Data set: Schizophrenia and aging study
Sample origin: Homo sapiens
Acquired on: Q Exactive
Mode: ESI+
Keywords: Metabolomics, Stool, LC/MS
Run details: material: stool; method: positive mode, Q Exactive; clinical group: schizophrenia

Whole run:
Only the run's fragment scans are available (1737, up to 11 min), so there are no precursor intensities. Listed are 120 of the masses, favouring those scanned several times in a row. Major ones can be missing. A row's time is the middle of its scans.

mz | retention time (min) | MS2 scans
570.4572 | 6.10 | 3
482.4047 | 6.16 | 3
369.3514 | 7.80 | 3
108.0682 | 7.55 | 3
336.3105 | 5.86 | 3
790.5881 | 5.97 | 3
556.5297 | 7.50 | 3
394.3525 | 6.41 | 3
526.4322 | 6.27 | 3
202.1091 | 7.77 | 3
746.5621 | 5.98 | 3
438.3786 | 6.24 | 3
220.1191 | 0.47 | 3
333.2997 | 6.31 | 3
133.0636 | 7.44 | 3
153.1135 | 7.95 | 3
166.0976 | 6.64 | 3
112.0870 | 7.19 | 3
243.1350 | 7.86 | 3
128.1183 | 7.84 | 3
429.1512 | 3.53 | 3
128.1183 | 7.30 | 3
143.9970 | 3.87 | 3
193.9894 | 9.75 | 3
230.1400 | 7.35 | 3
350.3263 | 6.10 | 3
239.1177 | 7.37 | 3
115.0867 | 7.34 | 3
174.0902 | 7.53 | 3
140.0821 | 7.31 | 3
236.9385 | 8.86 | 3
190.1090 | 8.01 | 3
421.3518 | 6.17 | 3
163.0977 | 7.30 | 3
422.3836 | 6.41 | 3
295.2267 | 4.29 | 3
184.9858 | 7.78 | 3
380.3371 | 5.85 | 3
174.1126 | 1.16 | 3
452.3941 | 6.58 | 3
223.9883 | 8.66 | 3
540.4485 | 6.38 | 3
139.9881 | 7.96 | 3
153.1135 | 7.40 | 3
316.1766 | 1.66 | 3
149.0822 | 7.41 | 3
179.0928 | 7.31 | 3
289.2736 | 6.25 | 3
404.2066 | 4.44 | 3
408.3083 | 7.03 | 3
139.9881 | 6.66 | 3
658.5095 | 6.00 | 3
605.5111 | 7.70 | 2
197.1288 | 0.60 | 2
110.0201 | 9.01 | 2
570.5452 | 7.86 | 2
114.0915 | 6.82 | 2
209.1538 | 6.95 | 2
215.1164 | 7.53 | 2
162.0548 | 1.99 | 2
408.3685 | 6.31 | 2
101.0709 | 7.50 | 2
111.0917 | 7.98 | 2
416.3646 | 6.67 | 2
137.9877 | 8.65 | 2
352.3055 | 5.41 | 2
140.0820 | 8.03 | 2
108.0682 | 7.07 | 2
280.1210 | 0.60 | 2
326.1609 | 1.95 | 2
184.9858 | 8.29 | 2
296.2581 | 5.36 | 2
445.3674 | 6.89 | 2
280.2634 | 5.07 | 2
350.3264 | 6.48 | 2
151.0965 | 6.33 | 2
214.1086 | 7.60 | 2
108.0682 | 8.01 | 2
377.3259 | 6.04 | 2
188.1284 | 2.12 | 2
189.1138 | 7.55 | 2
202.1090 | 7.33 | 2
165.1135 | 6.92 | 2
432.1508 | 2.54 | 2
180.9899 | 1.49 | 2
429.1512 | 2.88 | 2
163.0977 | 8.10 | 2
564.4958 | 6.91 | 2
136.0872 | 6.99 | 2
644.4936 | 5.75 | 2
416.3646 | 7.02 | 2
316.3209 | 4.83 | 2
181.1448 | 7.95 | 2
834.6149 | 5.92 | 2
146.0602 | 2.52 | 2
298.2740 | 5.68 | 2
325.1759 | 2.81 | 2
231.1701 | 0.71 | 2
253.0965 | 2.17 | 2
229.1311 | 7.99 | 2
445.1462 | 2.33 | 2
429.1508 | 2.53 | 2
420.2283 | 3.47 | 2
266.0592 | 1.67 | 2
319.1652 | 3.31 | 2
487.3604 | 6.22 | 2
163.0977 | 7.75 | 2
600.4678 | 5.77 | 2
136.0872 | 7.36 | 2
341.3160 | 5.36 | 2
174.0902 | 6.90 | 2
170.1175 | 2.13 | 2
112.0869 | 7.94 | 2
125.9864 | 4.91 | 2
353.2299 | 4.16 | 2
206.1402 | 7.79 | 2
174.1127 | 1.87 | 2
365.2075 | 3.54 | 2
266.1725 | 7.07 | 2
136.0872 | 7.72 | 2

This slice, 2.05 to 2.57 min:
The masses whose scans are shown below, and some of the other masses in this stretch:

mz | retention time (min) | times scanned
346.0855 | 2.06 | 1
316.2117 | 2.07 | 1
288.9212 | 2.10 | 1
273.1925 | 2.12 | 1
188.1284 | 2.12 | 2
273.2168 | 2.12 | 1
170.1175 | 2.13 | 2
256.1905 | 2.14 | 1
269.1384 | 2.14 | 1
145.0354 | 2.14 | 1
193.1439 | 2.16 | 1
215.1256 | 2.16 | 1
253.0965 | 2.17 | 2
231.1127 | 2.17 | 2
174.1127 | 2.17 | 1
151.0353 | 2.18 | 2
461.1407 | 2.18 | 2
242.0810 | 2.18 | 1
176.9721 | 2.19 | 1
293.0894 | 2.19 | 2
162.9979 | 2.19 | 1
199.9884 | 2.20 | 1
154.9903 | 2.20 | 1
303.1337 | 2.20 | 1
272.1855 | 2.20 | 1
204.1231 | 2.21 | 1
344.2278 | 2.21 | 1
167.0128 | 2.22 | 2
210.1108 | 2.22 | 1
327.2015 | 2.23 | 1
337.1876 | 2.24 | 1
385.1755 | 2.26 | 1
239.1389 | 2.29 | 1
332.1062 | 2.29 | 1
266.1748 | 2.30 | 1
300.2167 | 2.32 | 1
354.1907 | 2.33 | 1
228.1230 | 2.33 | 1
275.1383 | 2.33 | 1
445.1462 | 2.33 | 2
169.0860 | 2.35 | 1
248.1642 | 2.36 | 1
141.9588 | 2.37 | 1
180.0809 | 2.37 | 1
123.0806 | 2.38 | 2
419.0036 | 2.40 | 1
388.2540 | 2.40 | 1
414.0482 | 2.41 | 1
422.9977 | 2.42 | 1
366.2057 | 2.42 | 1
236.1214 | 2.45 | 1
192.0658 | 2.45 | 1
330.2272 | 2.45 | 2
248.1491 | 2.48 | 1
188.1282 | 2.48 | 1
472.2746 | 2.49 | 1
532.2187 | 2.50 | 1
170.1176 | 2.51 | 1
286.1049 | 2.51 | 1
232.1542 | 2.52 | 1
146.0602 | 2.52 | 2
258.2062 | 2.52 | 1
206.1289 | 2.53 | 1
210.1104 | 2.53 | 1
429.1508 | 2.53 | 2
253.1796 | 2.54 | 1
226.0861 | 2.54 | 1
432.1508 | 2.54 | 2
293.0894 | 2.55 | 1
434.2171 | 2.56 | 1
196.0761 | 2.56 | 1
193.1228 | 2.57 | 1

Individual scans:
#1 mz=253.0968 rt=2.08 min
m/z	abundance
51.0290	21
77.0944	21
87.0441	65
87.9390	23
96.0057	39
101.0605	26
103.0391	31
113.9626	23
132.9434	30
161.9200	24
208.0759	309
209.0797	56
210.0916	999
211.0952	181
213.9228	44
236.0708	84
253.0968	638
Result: [M+H]+ of C15H12N2O2; a weak lead is Oxcarbazepine, NC(=O)N1c2ccccc2CC(=O)c2ccccc21 or something close to it. (p = 0.69).
Ranked candidates for C15H12N2O2 [M+H]+:
Oxcarbazepine, NC(=O)N1c2ccccc2CC(=O)c2ccccc21: 0.41
NC(=O)N1C2=CC3OC3C=C2C=Cc2ccccc21: 0.10
Carbamazepine-10,11-epoxide, NC(=O)N1c2ccccc2C2OC2c2ccccc21: 0.04
2-Hydroxycarbamazepine, NC(=O)N1c2ccccc2C=Cc2cc(O)ccc21: 0.03
not listed: 0.42
Peak formulas, by exact mass:
253.0968 C15H13N2O2+ (precursor)
236.0708 C15H10NO2+ (NH3 lost)
210.0916 C14H12NO+ (HNCO lost)
208.0759 C14H10NO+ (CH3NO lost)
87.0441 C4H7O2+

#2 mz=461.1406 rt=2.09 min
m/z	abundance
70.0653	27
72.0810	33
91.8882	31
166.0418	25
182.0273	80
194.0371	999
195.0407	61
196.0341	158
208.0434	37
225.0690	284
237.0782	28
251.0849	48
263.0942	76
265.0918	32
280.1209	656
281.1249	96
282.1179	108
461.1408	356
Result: Ion C22H26ClN4O3S+, likely [M+H]+ of C22H25ClN4O3S; structure open. (p = 0.78).
Peak formulas, by exact mass:
461.1408 C22H26ClN4O3S+ (precursor)
280.1209 C14H19ClN3O+
263.0942 C14H16ClN2O+
196.0341 C13H8S+•
194.0371 C10H9ClNO+
182.0273 C8H8NO2S+

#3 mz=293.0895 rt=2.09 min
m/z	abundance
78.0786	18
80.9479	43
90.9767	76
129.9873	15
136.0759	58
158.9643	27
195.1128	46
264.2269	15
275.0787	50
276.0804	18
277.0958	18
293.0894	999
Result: The ion is C15H14N2NaO3+. Another ion of the same compound would help confirm this.

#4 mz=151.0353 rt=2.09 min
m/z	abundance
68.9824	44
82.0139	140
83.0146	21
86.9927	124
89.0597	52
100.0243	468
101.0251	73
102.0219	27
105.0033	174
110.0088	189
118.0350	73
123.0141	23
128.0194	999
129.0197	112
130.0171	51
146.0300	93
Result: Reads as magnesium adduct ion (MgC5H7N2O2+). (p = 0.79)

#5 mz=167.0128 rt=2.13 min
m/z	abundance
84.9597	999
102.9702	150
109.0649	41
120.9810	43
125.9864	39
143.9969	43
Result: Likely inorganic or metal-containing ion. (p = 0.80)

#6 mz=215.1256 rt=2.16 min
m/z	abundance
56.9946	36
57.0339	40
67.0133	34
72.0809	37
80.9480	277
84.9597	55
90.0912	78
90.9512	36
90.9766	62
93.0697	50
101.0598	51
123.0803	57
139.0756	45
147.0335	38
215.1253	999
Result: Tentative composition C9H20NaO4+. Another ion of the same compound would help confirm this.

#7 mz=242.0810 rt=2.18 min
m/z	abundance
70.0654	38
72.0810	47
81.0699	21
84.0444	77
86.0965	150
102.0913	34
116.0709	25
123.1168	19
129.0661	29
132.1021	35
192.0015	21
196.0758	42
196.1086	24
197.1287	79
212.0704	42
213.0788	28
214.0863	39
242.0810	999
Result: Tentative composition C14H12NO3+.

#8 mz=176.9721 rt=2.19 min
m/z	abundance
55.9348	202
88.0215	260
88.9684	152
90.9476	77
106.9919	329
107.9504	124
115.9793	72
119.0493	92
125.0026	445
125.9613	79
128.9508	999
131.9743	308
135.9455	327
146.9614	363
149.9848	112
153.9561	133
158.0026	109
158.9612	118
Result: Likely inorganic or metal-containing ion. (p = 0.80)

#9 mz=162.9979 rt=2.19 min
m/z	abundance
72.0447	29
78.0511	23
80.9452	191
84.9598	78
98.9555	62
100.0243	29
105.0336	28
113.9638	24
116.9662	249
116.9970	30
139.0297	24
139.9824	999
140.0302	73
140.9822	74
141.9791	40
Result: Likely inorganic or metal-containing ion. (p = 0.80)

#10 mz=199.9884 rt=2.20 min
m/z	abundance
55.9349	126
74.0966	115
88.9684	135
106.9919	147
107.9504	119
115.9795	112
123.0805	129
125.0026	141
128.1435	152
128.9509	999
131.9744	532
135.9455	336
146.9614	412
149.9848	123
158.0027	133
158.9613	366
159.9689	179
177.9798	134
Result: Likely inorganic or metal-containing ion. (p = 0.80)

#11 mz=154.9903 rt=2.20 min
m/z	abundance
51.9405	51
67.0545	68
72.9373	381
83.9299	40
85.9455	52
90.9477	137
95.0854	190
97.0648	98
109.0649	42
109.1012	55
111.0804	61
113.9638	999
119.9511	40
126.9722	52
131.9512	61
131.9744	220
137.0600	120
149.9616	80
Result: Reads as iron adduct ion (FeC4H7N2O+). (p = 0.97)

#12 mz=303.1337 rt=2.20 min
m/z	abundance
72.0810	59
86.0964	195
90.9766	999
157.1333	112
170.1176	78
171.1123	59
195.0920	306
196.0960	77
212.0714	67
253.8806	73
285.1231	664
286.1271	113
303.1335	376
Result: The ion is C16H19N2O4+. A better scan would help confirm this.

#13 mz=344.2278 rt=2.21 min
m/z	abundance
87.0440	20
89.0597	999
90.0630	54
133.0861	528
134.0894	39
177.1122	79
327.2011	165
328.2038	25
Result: C14H30O8, seen as [M+NH4]+; assigned to heptaethylene glycol, OCCOCCOCCOCCOCCOCCOCCO. (p = 0.96). Class: Organooxygen compounds.
Ranked candidates for C14H30O8 [M+NH4]+:
heptaethylene glycol, OCCOCCOCCOCCOCCOCCOCCO: 0.96
not listed: 0.04
Peak formulas, by exact mass:
327.2011 C14H31O8+ (NH3 lost)
177.1122 C8H17O4+
133.0861 C6H13O3+
89.0597 C4H9O2+

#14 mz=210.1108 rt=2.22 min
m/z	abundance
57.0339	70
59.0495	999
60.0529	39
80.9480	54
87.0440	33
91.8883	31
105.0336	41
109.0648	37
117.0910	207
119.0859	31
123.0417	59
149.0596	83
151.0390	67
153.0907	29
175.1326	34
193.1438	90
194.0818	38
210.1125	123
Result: Tentative composition C11H16NO3+. (p = 0.88).
Peak formulas, by exact mass:
210.1125 C11H16NO3+ (precursor)
151.0390 C8H7O3+ (C3H9N lost)
149.0596 C9H9O2+ (C2H7NO lost)
117.0910 C6H13O2+ (C5H3NO lost)
105.0336 C7H5O+
59.0495 C3H7O+
57.0339 C3H5O+

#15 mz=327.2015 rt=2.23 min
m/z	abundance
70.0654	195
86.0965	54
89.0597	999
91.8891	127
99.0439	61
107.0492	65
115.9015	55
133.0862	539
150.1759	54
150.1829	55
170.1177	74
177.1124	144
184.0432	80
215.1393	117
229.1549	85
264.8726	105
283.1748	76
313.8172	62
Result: Comes out with scan 13, and the two masses fit one molecule, C14H30O8, as [M+NH4]+ there and [M+H]+ here. Without that clue: Small ions: 170.1177 C9H16NO2+, 133.0862 C6H13O3+, 107.0492 C7H7O+, 99.0439 C5H7O2+, 89.0597 C4H9O2+, 86.0965 C5H12N+, 70.0654 C4H8N+. Possible markers: 133.0862 (polyethylene glycol unit), 89.0597 (polyethylene glycol unit), 70.0654 (proline immonium).

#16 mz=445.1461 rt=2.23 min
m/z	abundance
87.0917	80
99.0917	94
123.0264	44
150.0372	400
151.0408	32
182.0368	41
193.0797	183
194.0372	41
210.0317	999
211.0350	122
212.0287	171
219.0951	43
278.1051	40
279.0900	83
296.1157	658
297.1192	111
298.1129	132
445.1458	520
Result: Ion C22H26ClN4O2S+, likely [M+H]+ of C22H25ClN4O2S; structure open. (p = 0.84). Class: Indoles and derivatives.
Peak formulas, by exact mass:
445.1458 C22H26ClN4O2S+ (precursor)
296.1157 C14H19ClN3O2+
279.0900 C14H16ClN2O2+
278.1051 C14H17ClN3O+
219.0951 C12H15N2S+
210.0317 C10H9ClNO2+
194.0372 C10H9ClNO+
193.0797 C10H13N2S+
182.0368 C9H9ClNO+
150.0372 C8H8NS+
123.0264 C7H7S+
99.0917 C5H11N2+
87.0917 C4H11N2+

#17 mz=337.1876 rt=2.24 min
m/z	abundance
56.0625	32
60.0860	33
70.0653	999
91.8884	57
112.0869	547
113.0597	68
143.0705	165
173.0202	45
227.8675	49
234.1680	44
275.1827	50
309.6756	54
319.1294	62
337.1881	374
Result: Small ions: 143.0705 C7H11O3+, 113.0597 C6H9O2+, 112.0869 C5H10N3+, 70.0653 C4H8N+. Possible markers: 70.0653 (proline immonium).

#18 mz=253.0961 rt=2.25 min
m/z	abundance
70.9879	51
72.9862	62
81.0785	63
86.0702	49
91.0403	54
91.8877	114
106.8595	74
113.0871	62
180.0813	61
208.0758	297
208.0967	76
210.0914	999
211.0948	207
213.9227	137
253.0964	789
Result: Losses from the precursor: HNCO to 210.0914, CH3NO to 208.0758.

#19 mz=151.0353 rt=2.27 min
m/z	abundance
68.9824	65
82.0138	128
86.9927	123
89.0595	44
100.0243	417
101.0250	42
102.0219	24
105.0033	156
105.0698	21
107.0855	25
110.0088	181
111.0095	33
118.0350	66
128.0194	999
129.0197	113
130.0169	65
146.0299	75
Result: Reads as magnesium adduct ion (MgC5H7N2O2+). (p = 0.79)

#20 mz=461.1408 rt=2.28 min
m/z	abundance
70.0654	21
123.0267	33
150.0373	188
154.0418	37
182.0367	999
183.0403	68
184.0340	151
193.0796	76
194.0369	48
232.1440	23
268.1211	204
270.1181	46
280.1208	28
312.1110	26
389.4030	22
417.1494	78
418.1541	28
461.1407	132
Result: Ion C22H26ClN4O3S+, likely [M+H]+ of C22H25ClN4O3S; structure open. A better scan would help confirm this. (p = 0.73).
Peak formulas, by exact mass:
461.1407 C22H26ClN4O3S+ (precursor)
268.1211 C13H19ClN3O+
194.0369 C10H9ClNO+
193.0796 C10H13N2S+
184.0340 C12H8S+•
182.0367 C9H9ClNO+
150.0373 C8H8NS+

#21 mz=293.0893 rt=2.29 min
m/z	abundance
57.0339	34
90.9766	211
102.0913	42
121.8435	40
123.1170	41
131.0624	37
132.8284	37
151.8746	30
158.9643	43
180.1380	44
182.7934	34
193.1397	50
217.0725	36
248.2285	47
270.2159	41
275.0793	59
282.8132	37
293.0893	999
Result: Tentative composition C15H14N2NaO3+. Another ion of the same compound would help confirm this.

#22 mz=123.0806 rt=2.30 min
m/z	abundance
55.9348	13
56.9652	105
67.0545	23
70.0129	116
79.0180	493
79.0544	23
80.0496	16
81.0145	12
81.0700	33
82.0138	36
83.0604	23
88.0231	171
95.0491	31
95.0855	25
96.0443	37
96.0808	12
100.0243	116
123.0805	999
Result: Ion C8H11O+, likely [M+H]+ of C8H10O; structure open.

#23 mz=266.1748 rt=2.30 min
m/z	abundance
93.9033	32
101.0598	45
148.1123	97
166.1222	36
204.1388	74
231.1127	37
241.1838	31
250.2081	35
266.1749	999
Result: Tentative composition C15H24NO3+. (p = 0.85).
Peak formulas, by exact mass:
266.1749 C15H24NO3+ (precursor)
204.1388 C13H18NO+ (C2H6O2 lost)
166.1222 C10H16NO+
148.1123 C10H14N+
101.0598 C5H9O2+

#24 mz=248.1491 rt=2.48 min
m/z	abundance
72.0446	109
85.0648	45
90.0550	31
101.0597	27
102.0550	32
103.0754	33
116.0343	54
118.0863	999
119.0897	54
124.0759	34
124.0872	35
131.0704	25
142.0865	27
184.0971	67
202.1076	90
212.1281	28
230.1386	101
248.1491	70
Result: [M+H]+ of C11H21NO5, probably CCOC(=O)CCNC(=O)C(O)C(C)(C)CO. (p = 0.74). Class: Carboxylic acids and derivatives.
Ranked candidates for C11H21NO5 [M+H]+:
CCOC(=O)CCNC(=O)C(O)C(C)(C)CO: 0.74
not listed: 0.26
Peak formulas, by exact mass:
248.1491 C11H22NO5+ (precursor)
230.1386 C11H20NO4+ (H2O lost)
202.1076 C9H16NO4+ (C2H6O lost)
184.0971 C9H14NO3+
118.0863 C5H12NO2+
116.0343 C4H6NO3+
85.0648 C5H9O+
72.0446 C3H6NO+

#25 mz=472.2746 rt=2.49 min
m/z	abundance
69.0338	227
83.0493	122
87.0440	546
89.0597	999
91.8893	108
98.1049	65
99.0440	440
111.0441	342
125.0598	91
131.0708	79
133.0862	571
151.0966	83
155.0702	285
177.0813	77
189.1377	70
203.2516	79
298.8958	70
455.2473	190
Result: Ion C20H42NO11+, likely [M+NH4]+ of C20H38O11; structure open. (p = 0.93).
Ranked candidates for C20H38O11 [M+NH4]+:
OCCOCCOCCOCCOC1COC2C(OCCOCCOCCO)COC12 (in silico): 0.12
OCCOCCOCCOCCOC=COC=COCCOCCOCCOCCO (in silico): 0.03
not listed: 0.85
Peak formulas, by exact mass:
155.0702 C8H11O3+
151.0966 C6H15O4+
133.0862 C6H13O3+
131.0708 C6H11O3+
125.0598 C7H9O2+
111.0441 C6H7O2+
99.0440 C5H7O2+
89.0597 C4H9O2+
87.0440 C4H7O2+
83.0493 C5H7O+
69.0338 C4H5O+

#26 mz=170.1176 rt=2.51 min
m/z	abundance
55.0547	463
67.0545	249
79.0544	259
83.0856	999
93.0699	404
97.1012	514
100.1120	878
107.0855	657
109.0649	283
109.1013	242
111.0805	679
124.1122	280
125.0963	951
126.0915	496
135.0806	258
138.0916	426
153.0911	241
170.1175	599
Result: The ion is C9H16NO2+. Possibly formed in the source. (p = 1.00).
Peak formulas, by exact mass:
170.1175 C9H16NO2+ (precursor)
153.0911 C9H13O2+ (NH3 lost)
138.0916 C8H12NO+ (CH4O lost)
135.0806 C9H11O+ (H2O + NH3 lost)
126.0915 C7H12NO+ (C2H4O lost)
125.0963 C8H13O+ (CH3NO lost)
124.1122 C8H14N+ (CH2O2 lost)
111.0805 C7H11O+ (C2H5NO lost)
109.1013 C8H13+ (CH3NO2 lost)
109.0649 C7H9O+ (C2H7NO lost)
107.0855 C8H11+ (CH5NO2 lost)
100.1120 C6H14N+ (C3H2O2 lost)
97.1012 C7H13+ (C2H3NO2 lost)
93.0699 C7H9+ (C2H7NO2 lost)
83.0856 C6H11+ (C3H5NO2 lost)
79.0544 C6H7+ (C3H9NO2 lost)
67.0545 C5H7+
55.0547 C4H7+

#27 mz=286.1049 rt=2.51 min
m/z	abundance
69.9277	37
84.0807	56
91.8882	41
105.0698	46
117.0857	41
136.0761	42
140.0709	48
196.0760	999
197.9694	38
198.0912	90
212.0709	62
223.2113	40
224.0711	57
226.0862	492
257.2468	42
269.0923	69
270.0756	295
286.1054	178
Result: Elutes with scan 24, and the two masses fit one molecule, C11H21NO5, as [M+H]+ there and [M+K]+ here. So this ion is probably C11H21KNO5+.

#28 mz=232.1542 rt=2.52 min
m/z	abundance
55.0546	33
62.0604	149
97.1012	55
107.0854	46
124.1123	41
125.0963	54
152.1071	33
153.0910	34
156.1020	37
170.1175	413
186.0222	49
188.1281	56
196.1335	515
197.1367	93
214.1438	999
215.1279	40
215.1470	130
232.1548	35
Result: The ion is C11H22NO4+. (p = 1.00).
Peak formulas, by exact mass:
232.1548 C11H22NO4+ (precursor)
214.1438 C11H20NO3+ (H2O lost)
196.1335 C11H18NO2+ (2 H2O lost)
188.1281 C9H18NO3+ (C2H4O lost)
170.1175 C9H16NO2+ (C2H6O2 lost)
125.0963 C8H13O+
124.1123 C8H14N+
107.0854 C8H11+
97.1012 C7H13+
62.0604 C2H8NO+

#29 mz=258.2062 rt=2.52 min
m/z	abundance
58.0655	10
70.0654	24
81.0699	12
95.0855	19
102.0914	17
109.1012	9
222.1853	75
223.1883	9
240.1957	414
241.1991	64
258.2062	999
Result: Ion C14H28NO3+, likely [M+H]+ of C14H27NO3; structure open. (p = 0.95).
Ranked candidates for C14H27NO3 [M+H]+:
CC1NC(CCCCCCCC(=O)O)CCC1O: 0.21
not listed: 0.79
Peak formulas, by exact mass:
258.2062 C14H28NO3+ (precursor)
240.1957 C14H26NO2+ (H2O lost)
222.1853 C14H24NO+ (2 H2O lost)
102.0914 C5H12NO+
95.0855 C7H11+
70.0654 C4H8N+

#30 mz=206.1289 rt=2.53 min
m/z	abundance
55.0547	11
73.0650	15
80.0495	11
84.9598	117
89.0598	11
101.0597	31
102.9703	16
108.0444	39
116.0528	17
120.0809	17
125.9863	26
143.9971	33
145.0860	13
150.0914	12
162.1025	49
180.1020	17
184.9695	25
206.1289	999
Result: Tentative composition C11H16N3O+. This spectrum alone may not be enough to confirm it.

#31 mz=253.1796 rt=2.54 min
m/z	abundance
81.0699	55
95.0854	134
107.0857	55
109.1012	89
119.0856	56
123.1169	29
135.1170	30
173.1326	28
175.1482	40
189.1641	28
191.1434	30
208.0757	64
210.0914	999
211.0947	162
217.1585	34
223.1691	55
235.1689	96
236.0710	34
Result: The ion is C15H25O3+. Some main peaks are unassigned, so the spectrum may be mixed.

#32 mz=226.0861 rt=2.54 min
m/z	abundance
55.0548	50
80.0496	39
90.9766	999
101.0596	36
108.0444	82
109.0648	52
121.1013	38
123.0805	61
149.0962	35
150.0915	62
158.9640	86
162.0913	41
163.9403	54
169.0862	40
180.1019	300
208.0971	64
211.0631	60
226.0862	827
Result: Small ions: 150.0915 C9H12NO+, 108.0444 C6H6NO+.

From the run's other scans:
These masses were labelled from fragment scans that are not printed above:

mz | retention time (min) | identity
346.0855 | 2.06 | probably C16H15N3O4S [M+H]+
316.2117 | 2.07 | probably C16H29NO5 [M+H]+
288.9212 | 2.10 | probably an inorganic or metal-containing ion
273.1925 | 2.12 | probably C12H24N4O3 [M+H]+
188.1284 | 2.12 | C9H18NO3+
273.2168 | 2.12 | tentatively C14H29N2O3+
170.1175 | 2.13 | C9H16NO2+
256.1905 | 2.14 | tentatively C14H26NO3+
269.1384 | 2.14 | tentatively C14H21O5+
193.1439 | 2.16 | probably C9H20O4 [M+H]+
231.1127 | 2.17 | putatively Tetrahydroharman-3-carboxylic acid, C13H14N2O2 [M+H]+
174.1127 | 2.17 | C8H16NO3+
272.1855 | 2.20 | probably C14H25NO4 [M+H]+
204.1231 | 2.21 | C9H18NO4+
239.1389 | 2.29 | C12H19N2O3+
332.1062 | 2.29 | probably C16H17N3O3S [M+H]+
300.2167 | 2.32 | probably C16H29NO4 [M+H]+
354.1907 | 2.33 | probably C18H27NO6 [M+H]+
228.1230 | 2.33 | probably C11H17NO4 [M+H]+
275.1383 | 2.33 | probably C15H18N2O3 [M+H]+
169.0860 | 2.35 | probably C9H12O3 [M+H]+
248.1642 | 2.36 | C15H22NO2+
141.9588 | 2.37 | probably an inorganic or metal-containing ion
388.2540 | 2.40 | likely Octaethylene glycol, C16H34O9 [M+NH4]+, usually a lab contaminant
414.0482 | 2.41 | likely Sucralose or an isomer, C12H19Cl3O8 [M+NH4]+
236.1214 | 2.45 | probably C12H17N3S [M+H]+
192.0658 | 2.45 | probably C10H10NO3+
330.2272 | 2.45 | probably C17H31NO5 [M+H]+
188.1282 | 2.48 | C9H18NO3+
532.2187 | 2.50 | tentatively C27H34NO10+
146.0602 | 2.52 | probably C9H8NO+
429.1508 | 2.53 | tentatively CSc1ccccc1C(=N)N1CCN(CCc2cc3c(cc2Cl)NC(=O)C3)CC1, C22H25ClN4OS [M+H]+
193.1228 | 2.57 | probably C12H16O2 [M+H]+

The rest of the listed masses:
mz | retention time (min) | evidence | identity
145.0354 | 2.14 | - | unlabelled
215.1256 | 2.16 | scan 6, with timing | probably [M+Na]+ of the molecule that gives 193.1439 (C9H20O4)
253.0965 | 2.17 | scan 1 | tentatively Oxcarbazepine or an isomer, C15H12N2O2 [M+H]+
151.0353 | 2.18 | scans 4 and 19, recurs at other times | probably a magnesium adduct ion (perhaps background, or a peak's tail)
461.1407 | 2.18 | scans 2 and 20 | probably C22H25ClN4O3S [M+H]+
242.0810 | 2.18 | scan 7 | tentatively C14H12NO3+
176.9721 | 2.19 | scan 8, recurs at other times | probably an inorganic or metal-containing ion (perhaps background, or a peak's tail)
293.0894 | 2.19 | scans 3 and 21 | probably C15H14N2NaO3+
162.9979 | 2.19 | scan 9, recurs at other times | probably an inorganic or metal-containing ion (perhaps background, or a peak's tail)
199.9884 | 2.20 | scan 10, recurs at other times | probably an inorganic or metal-containing ion (perhaps background, or a peak's tail)
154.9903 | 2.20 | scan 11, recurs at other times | probably an iron adduct ion (perhaps background, or a peak's tail)
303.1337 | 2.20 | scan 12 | probably C16H19N2O4+
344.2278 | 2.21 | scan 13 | heptaethylene glycol, C14H30O8 [M+NH4]+, usually a lab contaminant
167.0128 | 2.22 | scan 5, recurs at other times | probably an inorganic or metal-containing ion (perhaps background, or a peak's tail)
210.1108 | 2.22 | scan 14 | tentatively C11H16NO3+
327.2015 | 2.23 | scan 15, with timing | probably [M+H]+ of the molecule that gives 344.2278 (heptaethylene glycol), usually a lab contaminant
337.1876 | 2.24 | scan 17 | unlabelled
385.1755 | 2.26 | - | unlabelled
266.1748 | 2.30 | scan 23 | tentatively C15H24NO3+
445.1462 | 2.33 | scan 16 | probably C22H25ClN4O2S [M+H]+
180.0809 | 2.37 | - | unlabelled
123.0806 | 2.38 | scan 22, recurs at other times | probably C8H10O [M+H]+ (perhaps background, or a peak's tail)
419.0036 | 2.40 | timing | probably [M+Na]+ of the molecule that gives 414.0482 (likely Sucralose or an isomer)
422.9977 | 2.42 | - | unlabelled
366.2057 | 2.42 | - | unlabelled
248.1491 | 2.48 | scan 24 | likely CCOC(=O)CCNC(=O)C(O)C(C)(C)CO, C11H21NO5 [M+H]+
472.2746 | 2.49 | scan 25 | probably C20H38O11 [M+NH4]+, in a PEG-type series, so probably a contaminant
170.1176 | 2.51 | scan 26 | C9H16NO2+
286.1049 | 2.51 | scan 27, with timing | probably [M+K]+ of the molecule that gives 248.1491 (likely CCOC(=O)CCNC(=O)C(O)C(C)(C)CO)
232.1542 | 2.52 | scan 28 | C11H22NO4+
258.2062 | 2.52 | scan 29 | probably C14H27NO3 [M+H]+
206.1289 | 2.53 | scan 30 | tentatively C11H16N3O+
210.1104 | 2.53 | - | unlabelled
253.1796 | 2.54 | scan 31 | probably C15H25O3+ (the spectrum may be mixed)
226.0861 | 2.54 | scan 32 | unlabelled
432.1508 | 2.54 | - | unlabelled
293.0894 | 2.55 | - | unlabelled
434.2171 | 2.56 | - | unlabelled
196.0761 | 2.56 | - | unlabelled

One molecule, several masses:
- At 2.16 min, 2 masses probably come from one molecule, C9H20O4: 193.1439 [M+H]+ and 215.1256 [M+Na]+.
- At 2.21 min, 2 masses probably come from one molecule, heptaethylene glycol (C14H30O8), usually a lab contaminant: 344.2278 [M+NH4]+ and 327.2015 [M+H]+.
- At 2.41 min, 2 masses probably come from one molecule, likely Sucralose or an isomer (C12H19Cl3O8): 414.0482 [M+NH4]+ and 419.0036 [M+Na]+.
- At 2.48 min, 2 masses probably come from one molecule, likely CCOC(=O)CCNC(=O)C(O)C(C)(C)CO (C11H21NO5): 248.1491 [M+H]+ and 286.1049 [M+K]+.